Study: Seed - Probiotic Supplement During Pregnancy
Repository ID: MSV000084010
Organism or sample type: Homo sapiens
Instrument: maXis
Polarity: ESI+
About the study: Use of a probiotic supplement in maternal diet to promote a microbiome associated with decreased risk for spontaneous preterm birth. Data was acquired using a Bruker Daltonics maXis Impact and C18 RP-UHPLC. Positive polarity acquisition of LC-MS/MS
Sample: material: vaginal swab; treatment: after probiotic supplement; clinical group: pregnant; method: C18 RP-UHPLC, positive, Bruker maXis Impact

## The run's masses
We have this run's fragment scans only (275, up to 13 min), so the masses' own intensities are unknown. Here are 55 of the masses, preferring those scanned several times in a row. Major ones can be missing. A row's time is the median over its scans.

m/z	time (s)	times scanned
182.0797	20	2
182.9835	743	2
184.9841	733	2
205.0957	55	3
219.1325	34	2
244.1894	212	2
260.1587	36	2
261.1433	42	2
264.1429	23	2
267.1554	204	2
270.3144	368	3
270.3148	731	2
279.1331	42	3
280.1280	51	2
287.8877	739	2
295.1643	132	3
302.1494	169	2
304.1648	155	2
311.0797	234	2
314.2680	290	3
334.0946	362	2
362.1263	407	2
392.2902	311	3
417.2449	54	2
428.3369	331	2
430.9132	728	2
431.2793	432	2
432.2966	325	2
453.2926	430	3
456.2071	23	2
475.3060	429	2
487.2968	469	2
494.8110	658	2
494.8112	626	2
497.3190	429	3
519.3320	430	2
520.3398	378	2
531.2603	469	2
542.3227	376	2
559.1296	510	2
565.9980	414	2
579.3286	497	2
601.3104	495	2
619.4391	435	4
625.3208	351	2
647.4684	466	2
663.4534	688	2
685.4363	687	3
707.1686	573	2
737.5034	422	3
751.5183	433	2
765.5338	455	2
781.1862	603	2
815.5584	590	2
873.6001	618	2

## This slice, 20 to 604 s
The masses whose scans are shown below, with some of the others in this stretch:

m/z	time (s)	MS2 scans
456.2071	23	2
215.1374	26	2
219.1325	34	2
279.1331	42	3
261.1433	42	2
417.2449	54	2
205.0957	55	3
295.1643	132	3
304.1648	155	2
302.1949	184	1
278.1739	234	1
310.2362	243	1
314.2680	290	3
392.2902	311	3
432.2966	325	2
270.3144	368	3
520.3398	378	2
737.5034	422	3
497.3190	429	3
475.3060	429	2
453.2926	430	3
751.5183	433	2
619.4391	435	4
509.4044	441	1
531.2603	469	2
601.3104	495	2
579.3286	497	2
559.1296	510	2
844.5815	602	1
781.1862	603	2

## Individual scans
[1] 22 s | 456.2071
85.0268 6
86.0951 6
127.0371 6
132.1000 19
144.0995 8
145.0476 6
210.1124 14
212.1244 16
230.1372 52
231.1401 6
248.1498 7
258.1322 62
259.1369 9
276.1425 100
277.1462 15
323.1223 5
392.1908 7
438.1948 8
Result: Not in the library, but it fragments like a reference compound (CC(C)CC(NC(C=O)C(O)C(O)C(O)CO)C(=O)O) offset by +162.0528 = +C6H10O5. Likely C18H33NO12, observed as [M+H]+. The scaffold is a hypothesis.
Assigned peaks:
438.1948: C18H32NO11+
392.1908: C17H30NO9+
276.1425: C12H22NO6+
258.1322: C12H20NO5+
230.1372: C11H20NO4+
212.1244: C11H18NO3+
210.1124: C11H16NO3+
132.1000: C6H14NO2+
127.0371: C6H7O3+
86.0951: C5H12N+
85.0268: C4H5O2+

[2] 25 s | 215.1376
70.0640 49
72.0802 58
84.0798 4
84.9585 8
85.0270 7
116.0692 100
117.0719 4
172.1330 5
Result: Putatively Valylproline (C10H18N2O3, [M+H]+): CC(C)C(N)C(=O)N1CCCC1C(=O)O. (Organic acids and derivatives > Carboxylic acids and derivatives).
Assigned peaks:
116.0692: C5H10NO2+
84.0798: C5H10N+
72.0802: C4H10N+ valine immonium
70.0640: C4H8N+ pyrrolinium (proline/pyrrolidine immonium)

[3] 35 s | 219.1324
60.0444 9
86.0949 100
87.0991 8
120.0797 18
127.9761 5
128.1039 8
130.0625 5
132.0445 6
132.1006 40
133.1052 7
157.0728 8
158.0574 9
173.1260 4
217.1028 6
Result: C9H19N2O4+; most likely C9H18N2O4 as [M+H]+. No structure assigned. (p = 0.99). Class: Carboxylic acids and derivatives.
Assigned peaks:
173.1260: C8H17N2O2+
132.1006: C6H14NO2+
130.0625: C9H8N+
128.1039: C7H14NO+
120.0797: C8H10N+
86.0949: C5H12N+
60.0444: C2H6NO+

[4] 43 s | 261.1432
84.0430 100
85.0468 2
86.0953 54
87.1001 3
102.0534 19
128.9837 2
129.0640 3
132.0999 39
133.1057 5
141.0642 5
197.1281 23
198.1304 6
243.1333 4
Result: C11H21N2O5+; most likely C11H20N2O5 as [M+H]+. No structure assigned. (p = 1.00). Class: Carboxylic acids and derivatives.
Assigned peaks:
197.1281: C10H17N2O2+
141.0642: C6H9N2O2+
132.0999: C6H14NO2+
102.0534: C4H8NO2+
86.0953: C5H12N+
84.0430: C4H6NO+
Chance of each structure for C11H20N2O5 [M+H]+:
Glu-Leu, CC(C)CC(NC(=O)C(N)CCC(=O)O)C(=O)O 0.50
glutamylisoleucine, CCC(C)C(NC(=O)C(N)CCC(=O)O)C(=O)O 0.04
other 0.46

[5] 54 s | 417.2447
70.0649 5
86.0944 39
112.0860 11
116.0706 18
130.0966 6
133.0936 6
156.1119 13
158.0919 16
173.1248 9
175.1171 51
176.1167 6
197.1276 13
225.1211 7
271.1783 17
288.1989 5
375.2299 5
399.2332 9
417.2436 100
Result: The ion is C17H33N6O6+. (p = 0.94). Class: Polypeptides.
Assigned peaks:
417.2436: C17H33N6O6+ precursor
399.2332: C17H31N6O5+
375.2299: C15H31N6O5+
288.1989: C12H26N5O3+
225.1211: C11H17N2O3+
197.1276: C10H17N2O2+
176.1167: C10H14N3+
175.1171: C6H15N4O2+
158.0919: C6H12N3O2+
156.1119: C7H14N3O+
130.0966: C5H12N3O+
116.0706: C5H10NO2+
112.0860: C5H10N3+
86.0944: C5H12N+
70.0649: C4H8N+

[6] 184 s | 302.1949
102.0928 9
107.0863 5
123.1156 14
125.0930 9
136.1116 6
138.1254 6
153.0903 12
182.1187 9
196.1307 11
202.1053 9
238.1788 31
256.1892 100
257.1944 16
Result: C15H28NO5+; most likely C15H27NO5 as [M+H]+. No structure assigned. (p = 0.91). Class: Carboxylic acids and derivatives.
Assigned peaks:
256.1892: C14H26NO3+
238.1788: C14H24NO2+
202.1053: C9H16NO4+
196.1307: C11H18NO2+
153.0903: C9H13O2+
138.1254: C9H16N+
136.1116: C9H14N+
125.0930: C8H13O+
123.1156: C9H15+

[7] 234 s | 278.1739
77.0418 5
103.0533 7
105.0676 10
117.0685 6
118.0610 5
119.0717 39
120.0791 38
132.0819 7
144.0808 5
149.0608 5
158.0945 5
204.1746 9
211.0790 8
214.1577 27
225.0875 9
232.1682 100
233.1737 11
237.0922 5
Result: C16H24NO3+; most likely C16H23NO3 as [M+H]+. No structure assigned. (p = 0.96). Class: Carboxylic acids and derivatives.
Assigned peaks:
232.1682: C15H22NO+
214.1577: C15H20N+
204.1746: C14H22N+
158.0945: C11H12N+
144.0808: C10H10N+
120.0791: C8H10N+
117.0685: C9H9+
105.0676: C8H9+
103.0533: C8H7+
Chance of each structure for C16H23NO3 [M+H]+:
CCCCCC(=O)CNC(Cc1ccccc1)C(=O)O (in silico) 0.18
other 0.82

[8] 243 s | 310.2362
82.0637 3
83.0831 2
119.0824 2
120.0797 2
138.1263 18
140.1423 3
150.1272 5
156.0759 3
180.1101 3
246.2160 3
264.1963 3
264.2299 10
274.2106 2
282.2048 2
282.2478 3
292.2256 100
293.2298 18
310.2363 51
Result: The ion is C18H32NO3+. (p = 0.99).
Assigned peaks:
310.2363: C18H32NO3+ precursor
292.2256: C18H30NO2+
264.2299: C17H30NO+
150.1272: C10H16N+
138.1263: C9H16N+

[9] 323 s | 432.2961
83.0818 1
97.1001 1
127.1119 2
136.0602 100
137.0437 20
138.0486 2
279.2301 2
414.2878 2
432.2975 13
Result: C23H38N5O3+; most likely C23H37N5O3 as [M+H]+. No structure assigned. (p = 0.92).
Assigned peaks:
432.2975: C23H38N5O3+ precursor
137.0437: C5H5N4O+
136.0602: C5H6N5+
Chance of each structure for C23H37N5O3 [M+H]+:
O=C(O)CCCCCCCCCCCCCCCCC(=O)Nc1ncnc2nc[nH]c12 (in silico) 0.15
other 0.85

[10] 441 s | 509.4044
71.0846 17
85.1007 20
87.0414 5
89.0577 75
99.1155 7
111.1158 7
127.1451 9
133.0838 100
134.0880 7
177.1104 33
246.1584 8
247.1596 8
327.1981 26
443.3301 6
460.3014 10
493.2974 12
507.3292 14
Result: C27H57O8+; most likely C27H56O8 as [M+H]+. No structure assigned. (p = 0.92). Class: Organooxygen compounds.
Assigned peaks:
443.3301: C25H47O6+
327.1981: C14H31O8+
127.1451: C9H19+
111.1158: C8H15+
99.1155: C7H15+
87.0414: C4H7O2+
85.1007: C6H13+
71.0846: C5H11+
Chance of each structure for C27H56O8 [M+H]+:
CCCCCCCCCCCCCOCCOCCOCCOCCOCCOCCOCCO 0.17
CCCCCCCCCCCC(C)OCCOCCOCCOCCOCCOCCOCCO (in silico) 0.08
CC(C)CCCCCCCCCCOCCOCCOCCOCCOCCOCCOCCO 0.04
other 0.71

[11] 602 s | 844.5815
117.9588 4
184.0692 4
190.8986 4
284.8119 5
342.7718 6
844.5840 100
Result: Level 4: C49H83NO8P+.

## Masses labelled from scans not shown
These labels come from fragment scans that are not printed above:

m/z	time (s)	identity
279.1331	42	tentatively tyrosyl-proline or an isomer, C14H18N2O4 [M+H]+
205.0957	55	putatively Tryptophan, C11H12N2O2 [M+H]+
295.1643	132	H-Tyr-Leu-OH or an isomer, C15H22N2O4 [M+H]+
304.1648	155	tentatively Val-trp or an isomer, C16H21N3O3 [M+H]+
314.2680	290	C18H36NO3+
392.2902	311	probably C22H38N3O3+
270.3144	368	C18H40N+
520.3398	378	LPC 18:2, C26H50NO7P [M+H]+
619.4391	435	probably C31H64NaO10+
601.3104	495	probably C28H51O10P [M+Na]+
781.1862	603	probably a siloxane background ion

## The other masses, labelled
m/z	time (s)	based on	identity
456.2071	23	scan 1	probably C18H33NO12 [M+H]+
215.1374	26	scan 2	putatively Valylproline, C10H18N2O3 [M+H]+
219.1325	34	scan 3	probably C9H18N2O4 [M+H]+
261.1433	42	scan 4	probably C11H20N2O5 [M+H]+
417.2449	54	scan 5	C17H33N6O6+
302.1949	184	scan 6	probably C15H27NO5 [M+H]+
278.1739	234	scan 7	probably C16H23NO3 [M+H]+
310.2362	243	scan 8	C18H32NO3+
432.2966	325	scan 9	probably C23H37N5O3 [M+H]+
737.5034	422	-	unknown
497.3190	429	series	probably an ethoxylated polymer, in a series with steps of C2H4O
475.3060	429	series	probably an ethoxylated polymer, in a series with steps of C2H4O
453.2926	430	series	probably an ethoxylated polymer, in a series with steps of C2H4O
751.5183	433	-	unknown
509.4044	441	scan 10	probably C27H56O8 [M+H]+
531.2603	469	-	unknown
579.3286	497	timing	probably [M+H]+ of the molecule that gives 601.3104 (C28H51O10P)
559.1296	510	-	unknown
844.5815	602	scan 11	C49H83NO8P+

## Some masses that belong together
- At 495 s, 2 masses probably come from one molecule, C28H51O10P: 601.3104 [M+Na]+ and 579.3286 [M+H]+.